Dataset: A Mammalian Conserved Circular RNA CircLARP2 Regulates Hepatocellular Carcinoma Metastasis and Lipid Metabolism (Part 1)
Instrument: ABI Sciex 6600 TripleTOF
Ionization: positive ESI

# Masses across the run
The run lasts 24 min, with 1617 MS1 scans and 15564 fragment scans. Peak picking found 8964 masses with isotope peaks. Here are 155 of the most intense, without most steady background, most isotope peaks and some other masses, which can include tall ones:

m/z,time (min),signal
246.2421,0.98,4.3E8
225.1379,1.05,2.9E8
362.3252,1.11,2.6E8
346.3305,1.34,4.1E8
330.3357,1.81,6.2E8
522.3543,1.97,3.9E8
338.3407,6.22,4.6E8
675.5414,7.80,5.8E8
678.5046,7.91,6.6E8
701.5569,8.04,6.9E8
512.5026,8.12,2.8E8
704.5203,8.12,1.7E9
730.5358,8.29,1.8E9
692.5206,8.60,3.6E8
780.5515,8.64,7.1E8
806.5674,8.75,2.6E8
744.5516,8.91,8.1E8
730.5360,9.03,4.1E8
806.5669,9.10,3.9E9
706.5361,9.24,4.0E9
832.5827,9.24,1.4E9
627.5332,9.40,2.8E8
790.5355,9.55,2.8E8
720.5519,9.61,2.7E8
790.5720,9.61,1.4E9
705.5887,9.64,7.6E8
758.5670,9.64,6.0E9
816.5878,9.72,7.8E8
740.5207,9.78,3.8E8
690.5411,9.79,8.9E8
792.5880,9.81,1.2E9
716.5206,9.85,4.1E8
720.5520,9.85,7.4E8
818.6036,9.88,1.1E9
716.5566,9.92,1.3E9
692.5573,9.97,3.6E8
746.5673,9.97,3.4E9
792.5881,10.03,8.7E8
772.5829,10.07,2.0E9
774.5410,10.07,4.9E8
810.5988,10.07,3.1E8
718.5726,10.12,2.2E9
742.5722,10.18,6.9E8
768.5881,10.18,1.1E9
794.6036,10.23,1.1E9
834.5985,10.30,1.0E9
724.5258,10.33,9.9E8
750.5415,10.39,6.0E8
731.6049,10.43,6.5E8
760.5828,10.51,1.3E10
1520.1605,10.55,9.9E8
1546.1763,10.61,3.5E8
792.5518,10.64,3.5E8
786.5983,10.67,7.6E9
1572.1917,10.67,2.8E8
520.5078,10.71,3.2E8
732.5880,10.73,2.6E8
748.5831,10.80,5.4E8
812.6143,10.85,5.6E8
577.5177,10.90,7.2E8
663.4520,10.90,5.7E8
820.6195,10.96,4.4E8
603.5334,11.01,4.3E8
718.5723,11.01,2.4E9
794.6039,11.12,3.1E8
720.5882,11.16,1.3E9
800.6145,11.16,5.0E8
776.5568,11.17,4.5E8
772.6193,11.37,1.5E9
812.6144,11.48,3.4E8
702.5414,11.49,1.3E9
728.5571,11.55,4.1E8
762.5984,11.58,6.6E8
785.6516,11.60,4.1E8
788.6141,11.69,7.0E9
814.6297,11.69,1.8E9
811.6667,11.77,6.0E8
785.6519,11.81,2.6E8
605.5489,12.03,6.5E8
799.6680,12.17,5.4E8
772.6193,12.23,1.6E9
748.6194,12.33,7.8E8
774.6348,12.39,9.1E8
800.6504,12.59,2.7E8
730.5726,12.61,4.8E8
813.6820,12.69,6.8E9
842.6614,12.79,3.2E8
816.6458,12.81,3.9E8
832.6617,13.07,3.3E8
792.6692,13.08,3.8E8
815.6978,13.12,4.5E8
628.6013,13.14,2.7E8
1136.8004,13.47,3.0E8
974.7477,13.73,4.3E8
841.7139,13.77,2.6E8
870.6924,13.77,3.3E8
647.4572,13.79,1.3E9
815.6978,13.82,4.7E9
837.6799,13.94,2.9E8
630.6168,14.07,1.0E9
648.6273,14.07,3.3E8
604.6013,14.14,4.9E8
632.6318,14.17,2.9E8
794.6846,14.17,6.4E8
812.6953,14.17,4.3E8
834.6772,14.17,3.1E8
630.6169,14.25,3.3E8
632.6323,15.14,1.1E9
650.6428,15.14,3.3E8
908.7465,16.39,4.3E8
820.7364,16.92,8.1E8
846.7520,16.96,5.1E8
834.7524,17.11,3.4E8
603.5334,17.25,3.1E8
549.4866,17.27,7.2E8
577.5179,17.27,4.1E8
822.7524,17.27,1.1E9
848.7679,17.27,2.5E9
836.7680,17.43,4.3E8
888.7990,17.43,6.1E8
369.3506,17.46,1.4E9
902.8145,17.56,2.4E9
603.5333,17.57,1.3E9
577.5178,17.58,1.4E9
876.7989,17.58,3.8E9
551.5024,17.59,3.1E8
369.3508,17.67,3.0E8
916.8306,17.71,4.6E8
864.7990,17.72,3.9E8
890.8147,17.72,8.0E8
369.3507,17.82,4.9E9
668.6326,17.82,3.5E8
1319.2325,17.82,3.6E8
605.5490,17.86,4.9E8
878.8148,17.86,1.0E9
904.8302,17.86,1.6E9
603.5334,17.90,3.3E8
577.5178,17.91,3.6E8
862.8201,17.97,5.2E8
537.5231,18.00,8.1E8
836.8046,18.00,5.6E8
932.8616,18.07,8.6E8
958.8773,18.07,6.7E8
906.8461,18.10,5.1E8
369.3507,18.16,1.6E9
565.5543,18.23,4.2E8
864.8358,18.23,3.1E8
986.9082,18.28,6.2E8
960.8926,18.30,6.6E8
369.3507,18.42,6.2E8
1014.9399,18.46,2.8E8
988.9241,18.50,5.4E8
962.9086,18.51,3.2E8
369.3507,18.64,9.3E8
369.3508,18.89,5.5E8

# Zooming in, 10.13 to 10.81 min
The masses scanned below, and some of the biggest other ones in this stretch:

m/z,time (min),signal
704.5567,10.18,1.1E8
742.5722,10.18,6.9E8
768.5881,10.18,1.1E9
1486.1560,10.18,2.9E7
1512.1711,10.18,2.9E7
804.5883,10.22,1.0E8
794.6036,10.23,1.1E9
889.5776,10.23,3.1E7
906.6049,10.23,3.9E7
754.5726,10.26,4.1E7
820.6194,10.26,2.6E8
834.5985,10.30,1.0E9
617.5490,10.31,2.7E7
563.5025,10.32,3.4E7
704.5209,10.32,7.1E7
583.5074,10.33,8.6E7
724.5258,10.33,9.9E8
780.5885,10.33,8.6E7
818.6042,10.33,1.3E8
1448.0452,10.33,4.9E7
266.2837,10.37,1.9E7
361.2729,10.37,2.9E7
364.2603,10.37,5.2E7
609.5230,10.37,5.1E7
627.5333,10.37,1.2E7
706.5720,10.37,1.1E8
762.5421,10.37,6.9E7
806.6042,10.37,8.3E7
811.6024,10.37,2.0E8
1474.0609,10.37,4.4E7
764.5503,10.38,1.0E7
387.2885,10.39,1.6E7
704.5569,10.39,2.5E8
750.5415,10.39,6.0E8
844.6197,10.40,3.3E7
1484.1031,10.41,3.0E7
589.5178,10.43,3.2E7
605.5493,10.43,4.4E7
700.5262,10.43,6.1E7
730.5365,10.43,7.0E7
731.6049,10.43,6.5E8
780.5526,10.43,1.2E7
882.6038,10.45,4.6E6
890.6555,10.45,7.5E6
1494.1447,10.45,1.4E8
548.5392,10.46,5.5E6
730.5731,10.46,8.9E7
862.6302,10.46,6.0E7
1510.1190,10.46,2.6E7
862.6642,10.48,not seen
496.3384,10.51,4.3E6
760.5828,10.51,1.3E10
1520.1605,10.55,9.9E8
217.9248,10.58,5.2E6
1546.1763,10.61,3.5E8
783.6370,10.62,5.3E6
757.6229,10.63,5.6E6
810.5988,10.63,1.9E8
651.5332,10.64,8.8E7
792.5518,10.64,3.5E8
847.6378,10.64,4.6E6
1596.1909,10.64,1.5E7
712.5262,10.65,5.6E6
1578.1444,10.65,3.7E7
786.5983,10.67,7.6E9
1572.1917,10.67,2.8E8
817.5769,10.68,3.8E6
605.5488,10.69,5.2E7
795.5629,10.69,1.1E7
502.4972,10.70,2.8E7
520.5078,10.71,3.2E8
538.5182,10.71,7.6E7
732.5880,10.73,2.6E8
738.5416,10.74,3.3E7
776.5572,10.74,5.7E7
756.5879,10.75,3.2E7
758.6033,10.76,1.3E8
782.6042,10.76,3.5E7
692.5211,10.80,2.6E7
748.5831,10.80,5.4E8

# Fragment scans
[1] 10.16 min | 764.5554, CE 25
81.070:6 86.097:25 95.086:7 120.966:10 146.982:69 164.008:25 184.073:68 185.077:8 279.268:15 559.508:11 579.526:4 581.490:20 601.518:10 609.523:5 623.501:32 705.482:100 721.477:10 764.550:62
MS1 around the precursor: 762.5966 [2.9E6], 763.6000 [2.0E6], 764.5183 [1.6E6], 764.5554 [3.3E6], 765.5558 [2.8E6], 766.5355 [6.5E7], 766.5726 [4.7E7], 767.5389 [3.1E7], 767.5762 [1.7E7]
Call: By mass alone: 95.086 C7H11+, 86.097 C5H12N+, 81.070 C6H9+.

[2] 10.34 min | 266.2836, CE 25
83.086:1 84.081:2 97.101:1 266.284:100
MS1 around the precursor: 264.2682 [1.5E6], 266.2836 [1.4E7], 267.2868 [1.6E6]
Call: Composition C18H36N+; not identified further. Estimated probability 1.00.
Assigned peaks: 83.086 C6H11+; 84.081 C5H10N+; 97.101 C7H13+; 266.284 C18H36N+ (precursor)

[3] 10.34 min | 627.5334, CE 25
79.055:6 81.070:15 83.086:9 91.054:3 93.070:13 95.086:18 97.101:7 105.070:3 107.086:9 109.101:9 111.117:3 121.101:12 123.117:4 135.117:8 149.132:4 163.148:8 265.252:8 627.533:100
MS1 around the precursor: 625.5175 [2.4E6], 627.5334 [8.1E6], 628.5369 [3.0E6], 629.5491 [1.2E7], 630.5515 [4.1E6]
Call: Composition C41H71O4+; not identified further. Estimated probability 0.99. Likely class: Glycerolipids.
Assigned peaks: 79.055 C6H7+; 81.070 C6H9+; 83.086 C6H11+; 91.054 C7H7+; 93.070 C7H9+; 95.086 C7H11+; 97.101 C7H13+; 105.070 C8H9+; 107.086 C8H11+; 109.101 C8H13+; 111.117 C8H15+; 121.101 C9H13+; 123.117 C9H15+; 135.117 C10H15+; 149.132 C11H17+; 163.148 C12H19+; 265.252 C18H33O+; 627.533 C41H71O4+ (precursor)

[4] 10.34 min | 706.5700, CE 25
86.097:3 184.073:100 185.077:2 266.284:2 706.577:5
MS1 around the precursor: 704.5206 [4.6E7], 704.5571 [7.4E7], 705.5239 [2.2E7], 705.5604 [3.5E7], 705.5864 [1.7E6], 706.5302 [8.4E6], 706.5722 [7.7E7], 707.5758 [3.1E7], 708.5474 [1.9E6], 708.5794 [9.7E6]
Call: Lipid: PC O-31:0 (C39H80NO7P, [M+H]+).
Assigned peaks: 184.073 C5H15NO4P+; 706.577 C39H81NO7P+ (precursor)

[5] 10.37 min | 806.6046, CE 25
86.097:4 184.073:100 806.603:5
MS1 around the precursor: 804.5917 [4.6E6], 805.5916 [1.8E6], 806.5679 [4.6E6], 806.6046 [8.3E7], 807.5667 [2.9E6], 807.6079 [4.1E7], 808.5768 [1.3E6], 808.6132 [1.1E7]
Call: Likely formula C47H84NO7P ([M+H]+, ion C47H85NO7P+). Estimated probability 0.98. Likely class: Glycerophospholipids.
Assigned peaks: 86.097 C5H12N+; 184.073 C5H15NO4P+; 806.603 C47H85NO7P+ (precursor)

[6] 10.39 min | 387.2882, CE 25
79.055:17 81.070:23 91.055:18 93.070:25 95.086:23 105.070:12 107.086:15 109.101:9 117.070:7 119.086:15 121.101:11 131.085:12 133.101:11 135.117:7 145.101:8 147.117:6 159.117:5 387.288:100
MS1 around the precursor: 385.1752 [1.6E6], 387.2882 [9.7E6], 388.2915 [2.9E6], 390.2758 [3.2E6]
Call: Composition C25H39O3+; not identified further. Estimated probability 1.00.
Assigned peaks: 79.055 C6H7+; 81.070 C6H9+; 91.055 C7H7+; 93.070 C7H9+; 95.086 C7H11+; 105.070 C8H9+; 107.086 C8H11+; 109.101 C8H13+; 117.070 C9H9+; 119.086 C9H11+; 121.101 C9H13+; 131.085 C10H11+; 133.101 C10H13+; 135.117 C10H15+; 145.101 C11H13+; 147.117 C11H15+; 159.117 C12H15+; 387.288 C25H39O3+ (precursor)

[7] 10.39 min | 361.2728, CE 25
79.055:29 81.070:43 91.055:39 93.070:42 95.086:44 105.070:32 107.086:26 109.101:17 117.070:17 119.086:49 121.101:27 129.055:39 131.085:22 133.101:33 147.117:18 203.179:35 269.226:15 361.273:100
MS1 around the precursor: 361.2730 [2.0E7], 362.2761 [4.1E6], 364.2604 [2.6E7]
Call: Composition C23H37O3+; not identified further. May be an in-source fragment. Estimated probability 1.00.
Assigned peaks: 79.055 C6H7+; 81.070 C6H9+; 91.055 C7H7+; 93.070 C7H9+; 95.086 C7H11+; 105.070 C8H9+; 107.086 C8H11+; 109.101 C8H13+; 117.070 C9H9+; 119.086 C9H11+; 121.101 C9H13+; 129.055 C6H9O3+; 131.085 C10H11+; 133.101 C10H13+; 147.117 C11H15+; 203.179 C15H23+; 269.226 C20H29+ (C3H8O3 lost); 361.273 C23H37O3+ (precursor)

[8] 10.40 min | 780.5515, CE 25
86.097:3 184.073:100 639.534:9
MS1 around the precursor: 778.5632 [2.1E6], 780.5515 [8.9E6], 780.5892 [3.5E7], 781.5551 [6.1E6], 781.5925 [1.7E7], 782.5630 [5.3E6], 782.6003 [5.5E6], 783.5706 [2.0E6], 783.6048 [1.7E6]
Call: Composition C44H79NO8P+; not identified further. Estimated probability 0.92. Likely class: Glycerophospholipids. A better scan would help confirm this. The spectrum may be mixed.
Assigned peaks: 184.073 C5H15NO4P+

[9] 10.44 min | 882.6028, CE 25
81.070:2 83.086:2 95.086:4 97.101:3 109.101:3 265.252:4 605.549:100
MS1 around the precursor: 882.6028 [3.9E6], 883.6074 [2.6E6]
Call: Likely formula C45H85O13P ([M+NH4]+, ion C45H89NO13P+). Estimated probability 0.99. Likely class: Glycerophospholipids.
Assigned peaks: 95.086 C7H11+; 605.549 C39H73O4+

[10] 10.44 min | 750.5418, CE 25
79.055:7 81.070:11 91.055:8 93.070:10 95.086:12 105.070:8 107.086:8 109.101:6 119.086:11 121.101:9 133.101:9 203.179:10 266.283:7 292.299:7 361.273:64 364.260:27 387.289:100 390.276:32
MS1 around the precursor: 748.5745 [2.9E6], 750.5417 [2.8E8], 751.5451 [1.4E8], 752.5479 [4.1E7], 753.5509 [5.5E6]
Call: Composition C43H77NO7P+; not identified further. Estimated probability 1.00.
Assigned peaks: 79.055 C6H7+; 81.070 C6H9+; 91.055 C7H7+; 93.070 C7H9+; 95.086 C7H11+; 105.070 C8H9+; 107.086 C8H11+; 109.101 C8H13+; 119.086 C9H11+; 121.101 C9H13+; 133.101 C10H13+; 203.179 C15H23+; 361.273 C23H37O3+; 364.260 C18H39NO4P+; 387.289 C25H39O3+; 390.276 C20H41NO4P+

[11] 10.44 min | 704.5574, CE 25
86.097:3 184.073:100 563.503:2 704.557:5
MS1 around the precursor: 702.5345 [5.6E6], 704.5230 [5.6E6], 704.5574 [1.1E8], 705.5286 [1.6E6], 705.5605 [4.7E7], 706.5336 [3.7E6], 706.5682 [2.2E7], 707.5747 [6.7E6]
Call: [M+H]+ of PC O-31:1, C39H78NO7P. Estimated probability 0.99.
Assigned peaks: 184.073 C5H15NO4P+; 704.557 C39H79NO7P+ (precursor)

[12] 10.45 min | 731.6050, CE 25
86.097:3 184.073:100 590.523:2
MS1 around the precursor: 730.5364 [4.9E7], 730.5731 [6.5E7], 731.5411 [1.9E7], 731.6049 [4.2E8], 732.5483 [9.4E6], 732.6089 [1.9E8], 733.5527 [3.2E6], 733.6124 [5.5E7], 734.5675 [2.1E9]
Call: Composition C41H84N2O6P+; not identified further. Estimated probability 1.00. Likely class: Sphingolipids.
Assigned peaks: 184.073 C5H15NO4P+

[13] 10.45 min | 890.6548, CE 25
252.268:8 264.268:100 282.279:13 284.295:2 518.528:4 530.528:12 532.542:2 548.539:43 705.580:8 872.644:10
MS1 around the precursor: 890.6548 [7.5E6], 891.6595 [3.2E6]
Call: Likely formula C48H91NO13 ([M+H]+, ion C48H92NO13+). Estimated probability 0.98. Likely class: Sphingolipids.
Assigned peaks: 252.268 C17H34N+; 264.268 C18H34N+; 282.279 C18H36NO+; 530.528 C36H68NO+; 548.539 C36H70NO2+; 872.644 C48H90NO12+ (H2O lost)

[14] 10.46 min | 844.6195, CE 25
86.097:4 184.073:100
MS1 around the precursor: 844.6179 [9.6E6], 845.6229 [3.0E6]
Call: Likely formula C50H86NO7P ([M+H]+, ion C50H87NO7P+). Estimated probability 0.91. Likely class: Glycerophospholipids.
Assigned peaks: 86.097 C5H12N+; 184.073 C5H15NO4P+

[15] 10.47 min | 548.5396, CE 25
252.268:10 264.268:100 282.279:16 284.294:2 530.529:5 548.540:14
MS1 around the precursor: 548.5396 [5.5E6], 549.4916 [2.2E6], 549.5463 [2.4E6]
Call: Comes out with scan 13, whose fragments include this mass, so it may be a piece broken off in the ion source. Without that clue: Composition C36H70NO2+; not identified further. Estimated probability 1.00. Likely class: Sphingolipids.
Assigned peaks: 252.268 C17H34N+; 264.268 C18H34N+; 282.279 C18H36NO+; 530.529 C36H68NO+ (H2O lost); 548.540 C36H70NO2+ (precursor)

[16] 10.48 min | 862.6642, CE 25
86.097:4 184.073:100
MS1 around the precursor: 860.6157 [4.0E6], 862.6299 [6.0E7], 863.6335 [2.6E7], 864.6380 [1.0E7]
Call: Likely formula C51H92NO7P ([M+H]+, ion C51H93NO7P+). Estimated probability 0.88. Likely class: Glycerophospholipids.
Assigned peaks: 184.073 C5H15NO4P+

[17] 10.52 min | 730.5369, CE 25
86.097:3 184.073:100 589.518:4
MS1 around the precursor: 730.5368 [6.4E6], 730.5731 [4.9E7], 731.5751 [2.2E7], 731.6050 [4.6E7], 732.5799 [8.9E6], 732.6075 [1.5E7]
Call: Likely formula C40H76NO8P ([M+H]+, ion C40H77NO8P+). Estimated probability 0.87. The spectrum may be mixed.
Assigned peaks: 184.073 C5H15NO4P+

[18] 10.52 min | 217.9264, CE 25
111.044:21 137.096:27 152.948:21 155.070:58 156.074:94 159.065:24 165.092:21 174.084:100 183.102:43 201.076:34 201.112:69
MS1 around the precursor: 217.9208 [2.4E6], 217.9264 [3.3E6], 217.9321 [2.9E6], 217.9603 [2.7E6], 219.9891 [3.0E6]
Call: No confident match or formula. The spectrum may be mixed.

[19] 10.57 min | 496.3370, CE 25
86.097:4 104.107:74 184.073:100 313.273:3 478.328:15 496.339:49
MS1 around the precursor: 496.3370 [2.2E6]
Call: [M+H]+ of LPC 16:0, C24H50NO7P; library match, given at the level the spectrum supports. (lysophosphatidylcholine).
Assigned peaks: 86.097 C5H12N+; 104.107 C5H14NO+; 184.073 C5H15NO4P+; 478.328 C24H49NO6P+ (H2O lost); 496.339 C24H51NO7P+ (precursor)

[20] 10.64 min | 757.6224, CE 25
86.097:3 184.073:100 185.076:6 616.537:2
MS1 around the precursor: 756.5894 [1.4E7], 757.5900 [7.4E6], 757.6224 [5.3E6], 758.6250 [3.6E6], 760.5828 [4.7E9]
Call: [M+H]+ of SM 38:2;O2, C43H85N2O6P. Estimated probability 0.93.
Assigned peaks: 184.073 C5H15NO4P+

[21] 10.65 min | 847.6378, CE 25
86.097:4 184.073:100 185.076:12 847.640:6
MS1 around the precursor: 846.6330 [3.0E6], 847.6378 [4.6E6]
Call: [M+H]+ of PC O-42:7, C50H88NO7P. The selected precursor is its M+1 isotope peak. Estimated probability 0.92.

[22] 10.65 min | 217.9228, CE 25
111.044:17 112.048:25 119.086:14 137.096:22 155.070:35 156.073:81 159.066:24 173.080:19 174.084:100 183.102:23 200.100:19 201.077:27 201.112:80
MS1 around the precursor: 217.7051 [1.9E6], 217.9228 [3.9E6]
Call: Not annotated.

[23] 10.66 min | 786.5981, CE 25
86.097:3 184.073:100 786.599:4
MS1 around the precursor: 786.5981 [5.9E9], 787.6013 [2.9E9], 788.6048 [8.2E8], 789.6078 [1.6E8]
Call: Composition C44H85NO8P+; not identified further. Estimated probability 1.00. Likely class: Glycerophospholipids.
Assigned peaks: 184.073 C5H15NO4P+; 786.599 C44H85NO8P+ (precursor)

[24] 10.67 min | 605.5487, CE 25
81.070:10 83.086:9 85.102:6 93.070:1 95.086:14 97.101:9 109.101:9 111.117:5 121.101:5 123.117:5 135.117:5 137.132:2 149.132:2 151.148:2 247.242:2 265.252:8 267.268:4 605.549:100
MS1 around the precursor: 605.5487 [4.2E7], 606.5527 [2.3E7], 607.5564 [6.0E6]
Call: Composition C39H73O4+; not identified further. Estimated probability 1.00. Likely class: Glycerolipids.
Assigned peaks: 81.070 C6H9+; 83.086 C6H11+; 85.102 C6H13+; 93.070 C7H9+; 95.086 C7H11+; 97.101 C7H13+; 109.101 C8H13+; 111.117 C8H15+; 121.101 C9H13+; 123.117 C9H15+; 135.117 C10H15+; 137.132 C10H17+; 149.132 C11H17+; 151.148 C11H19+; 247.242 C18H31+; 265.252 C18H33O+; 267.268 C18H35O+; 605.549 C39H73O4+ (precursor)

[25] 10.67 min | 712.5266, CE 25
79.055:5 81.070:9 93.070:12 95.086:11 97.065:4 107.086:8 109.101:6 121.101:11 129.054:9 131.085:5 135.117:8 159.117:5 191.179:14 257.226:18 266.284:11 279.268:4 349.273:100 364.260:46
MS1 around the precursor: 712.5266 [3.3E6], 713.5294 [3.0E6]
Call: Composition C40H75NO7P+; not identified further. Estimated probability 0.99. Likely class: Glycerophospholipids.
Assigned peaks: 79.055 C6H7+; 81.070 C6H9+; 93.070 C7H9+; 95.086 C7H11+; 97.065 C6H9O+; 107.086 C8H11+; 109.101 C8H13+; 121.101 C9H13+; 129.054 C6H9O3+; 131.085 C10H11+; 135.117 C10H15+; 159.117 C12H15+; 191.179 C14H23+; 257.226 C19H29+; 266.284 C18H36N+; 279.268 C19H35O+; 364.260 C22H36O4+•

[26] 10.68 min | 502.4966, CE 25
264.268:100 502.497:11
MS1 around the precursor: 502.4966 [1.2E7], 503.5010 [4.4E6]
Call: [M+H-2H2O]+ of Cer 34:1;O2, C34H67NO3. Estimated probability 0.95.
Assigned peaks: 264.268 C18H34N+; 502.497 C34H64NO+ (precursor)

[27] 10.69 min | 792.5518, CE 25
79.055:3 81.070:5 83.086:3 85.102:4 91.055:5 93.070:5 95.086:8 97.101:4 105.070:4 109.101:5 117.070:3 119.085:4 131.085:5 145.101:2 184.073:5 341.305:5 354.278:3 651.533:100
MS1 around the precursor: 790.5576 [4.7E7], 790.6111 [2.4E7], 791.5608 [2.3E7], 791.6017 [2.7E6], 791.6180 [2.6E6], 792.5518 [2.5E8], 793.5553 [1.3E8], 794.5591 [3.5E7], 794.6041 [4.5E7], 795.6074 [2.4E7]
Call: [M+H]+ of PE 40:6, C45H78NO8P (rule-based lipid annotation).
Assigned peaks: 81.070 C6H9+; 91.055 C7H7+; 93.070 C7H9+; 95.086 C7H11+; 109.101 C8H13+; 131.085 C10H11+; 341.305 C21H41O3+

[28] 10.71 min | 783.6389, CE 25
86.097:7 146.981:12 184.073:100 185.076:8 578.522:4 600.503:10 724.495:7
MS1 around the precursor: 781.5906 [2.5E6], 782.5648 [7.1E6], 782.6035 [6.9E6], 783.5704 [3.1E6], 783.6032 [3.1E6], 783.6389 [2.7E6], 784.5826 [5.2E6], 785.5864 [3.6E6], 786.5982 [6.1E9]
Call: Likely formula C45H87N2O6P ([M+H]+, ion C45H88N2O6P+). Estimated probability 0.97. Likely class: Sphingolipids.
Assigned peaks: 86.097 C5H12N+; 184.073 C5H15NO4P+

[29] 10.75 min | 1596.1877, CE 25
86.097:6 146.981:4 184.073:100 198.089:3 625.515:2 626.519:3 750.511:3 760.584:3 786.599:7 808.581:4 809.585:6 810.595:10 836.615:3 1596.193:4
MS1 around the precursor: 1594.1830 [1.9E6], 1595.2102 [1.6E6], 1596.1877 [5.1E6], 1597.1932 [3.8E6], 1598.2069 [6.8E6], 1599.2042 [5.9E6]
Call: Tentative composition C90H169N2O16P2+.
Assigned peaks: 86.097 C5H12N+; 184.073 C5H15NO4P+; 1596.193 C90H169N2O16P2+ (precursor)

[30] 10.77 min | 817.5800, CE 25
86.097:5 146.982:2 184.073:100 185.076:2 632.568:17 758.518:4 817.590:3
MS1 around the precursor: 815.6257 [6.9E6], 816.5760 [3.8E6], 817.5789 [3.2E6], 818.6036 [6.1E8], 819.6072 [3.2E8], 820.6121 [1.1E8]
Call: A weak lead: PS 38:2, C44H82NO10P, [M+H]+. The selected precursor is its M+1 isotope peak. Estimated probability 0.56.

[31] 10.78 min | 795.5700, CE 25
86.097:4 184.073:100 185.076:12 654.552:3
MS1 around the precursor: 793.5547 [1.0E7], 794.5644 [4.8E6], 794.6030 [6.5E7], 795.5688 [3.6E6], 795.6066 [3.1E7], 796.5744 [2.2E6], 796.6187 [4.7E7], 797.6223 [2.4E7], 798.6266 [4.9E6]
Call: Tentative composition C45H81NO8P+. The spectrum may be mixed.

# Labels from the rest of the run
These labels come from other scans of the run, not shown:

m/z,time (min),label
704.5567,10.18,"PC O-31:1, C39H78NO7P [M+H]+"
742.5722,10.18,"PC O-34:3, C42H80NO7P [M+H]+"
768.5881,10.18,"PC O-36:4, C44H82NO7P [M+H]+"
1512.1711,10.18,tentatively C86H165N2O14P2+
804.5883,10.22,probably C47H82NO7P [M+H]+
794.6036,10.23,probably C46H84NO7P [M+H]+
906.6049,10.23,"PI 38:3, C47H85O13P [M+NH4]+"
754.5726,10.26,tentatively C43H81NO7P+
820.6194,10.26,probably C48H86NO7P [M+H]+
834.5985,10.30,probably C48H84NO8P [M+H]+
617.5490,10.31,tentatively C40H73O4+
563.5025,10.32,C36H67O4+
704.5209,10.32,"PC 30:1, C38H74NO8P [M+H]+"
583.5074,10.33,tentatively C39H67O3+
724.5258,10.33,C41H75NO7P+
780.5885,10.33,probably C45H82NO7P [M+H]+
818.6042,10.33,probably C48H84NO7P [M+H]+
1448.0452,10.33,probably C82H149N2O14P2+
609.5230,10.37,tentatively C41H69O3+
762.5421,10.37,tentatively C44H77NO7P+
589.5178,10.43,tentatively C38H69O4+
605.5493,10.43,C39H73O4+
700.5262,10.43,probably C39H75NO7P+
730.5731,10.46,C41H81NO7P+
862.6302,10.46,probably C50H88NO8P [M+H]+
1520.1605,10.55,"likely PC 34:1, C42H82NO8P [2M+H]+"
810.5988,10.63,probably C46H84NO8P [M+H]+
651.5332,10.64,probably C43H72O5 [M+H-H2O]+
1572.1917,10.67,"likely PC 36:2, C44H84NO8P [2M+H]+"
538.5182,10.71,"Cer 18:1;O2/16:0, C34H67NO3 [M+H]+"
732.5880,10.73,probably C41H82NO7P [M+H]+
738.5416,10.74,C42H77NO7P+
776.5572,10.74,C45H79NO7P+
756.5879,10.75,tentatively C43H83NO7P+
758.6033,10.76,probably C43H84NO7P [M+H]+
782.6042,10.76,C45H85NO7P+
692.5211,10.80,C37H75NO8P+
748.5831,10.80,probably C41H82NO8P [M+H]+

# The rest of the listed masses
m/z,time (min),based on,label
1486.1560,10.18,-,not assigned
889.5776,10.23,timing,probably [M+H]+ of the molecule that gives 906.6049 (PI 38:3)
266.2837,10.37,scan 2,C18H36N+
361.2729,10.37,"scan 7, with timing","C23H37O3+, probably an in-source fragment of the molecule that gives 750.5415 (C43H77NO7P+)"
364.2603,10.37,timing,probably an in-source fragment of the molecule that gives 750.5415 (C43H77NO7P+)
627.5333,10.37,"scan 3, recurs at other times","C41H71O4+ (perhaps background, or a peak's tail)"
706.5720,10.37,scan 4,"PC O-31:0, C39H80NO7P [M+H]+"
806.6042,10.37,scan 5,probably C47H84NO7P [M+H]+
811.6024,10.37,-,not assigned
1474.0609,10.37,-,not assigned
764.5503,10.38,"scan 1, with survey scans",probably an isotope peak of 762.5421
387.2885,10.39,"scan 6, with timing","C25H39O3+, probably an in-source fragment of the molecule that gives 750.5415 (C43H77NO7P+)"
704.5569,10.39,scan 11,"PC O-31:1, C39H78NO7P [M+H]+"
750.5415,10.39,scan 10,C43H77NO7P+
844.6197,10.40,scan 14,probably C50H86NO7P [M+H]+
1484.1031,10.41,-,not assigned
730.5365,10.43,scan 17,probably C40H76NO8P [M+H]+ (the spectrum may be mixed)
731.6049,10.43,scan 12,C41H84N2O6P+
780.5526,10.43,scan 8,probably C44H79NO8P+ (the spectrum may be mixed)
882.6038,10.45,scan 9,probably C45H85O13P [M+NH4]+
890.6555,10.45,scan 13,probably C48H91NO13 [M+H]+
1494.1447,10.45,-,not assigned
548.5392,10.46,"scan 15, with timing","C36H70NO2+, probably an in-source fragment of the molecule that gives 890.6555 (C48H91NO13)"
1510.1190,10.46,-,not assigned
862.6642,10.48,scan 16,"probably C51H92NO7P [M+H]+ (not in the survey scan, so doubtful)"
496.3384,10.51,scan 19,"putatively LPC 16:0, C24H50NO7P [M+H]+"
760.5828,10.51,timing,probably [M+H]+ of the molecule that gives 1520.1605 (likely PC 34:1)
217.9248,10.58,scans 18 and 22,not assigned
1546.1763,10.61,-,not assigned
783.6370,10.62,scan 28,probably C45H87N2O6P [M+H]+
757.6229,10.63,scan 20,"SM 38:2;O2, C43H85N2O6P [M+H]+"
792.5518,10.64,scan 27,"PE 40:6, C45H78NO8P [M+H]+"
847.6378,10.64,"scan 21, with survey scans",probably an isotope peak of 846.6349
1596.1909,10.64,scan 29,tentatively C90H169N2O16P2+
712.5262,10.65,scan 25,C40H75NO7P+
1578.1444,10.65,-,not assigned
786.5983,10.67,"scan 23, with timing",probably [M+H]+ of the molecule that gives 1572.1917 (likely PC 36:2)
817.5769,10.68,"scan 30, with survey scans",probably an isotope peak of 816.5748
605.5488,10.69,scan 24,C39H73O4+
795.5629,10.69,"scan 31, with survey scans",probably an isotope peak of 792.5518
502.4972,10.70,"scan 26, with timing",probably [M+H-2H2O]+ of the molecule that gives 538.5182 (Cer 18:1;O2/16:0)
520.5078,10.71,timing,probably [M+H-H2O]+ of the molecule that gives 538.5182 (Cer 18:1;O2/16:0)

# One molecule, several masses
- At 10.23 min, 2 masses probably come from one molecule, PI 38:3 (C47H85O13P): 906.6049 [M+NH4]+ and 889.5776 [M+H]+.
- At 10.45 min, 2 masses probably come from one molecule, C48H91NO13: 890.6555 [M+H]+ and 548.5392 fragment.
- At 10.55 min, 2 masses probably come from one molecule, likely PC 34:1 (C42H82NO8P): 1520.1605 [2M+H]+ and 760.5828 [M+H]+.
- At 10.67 min, 2 masses probably come from one molecule, likely PC 36:2 (C44H84NO8P): 1572.1917 [2M+H]+ and 786.5983 [M+H]+.
- At 10.71 min, 3 masses probably come from one molecule, Cer 18:1;O2/16:0 (C34H67NO3): 538.5182 [M+H]+, 520.5078 [M+H-H2O]+ and 502.4972 [M+H-2H2O]+.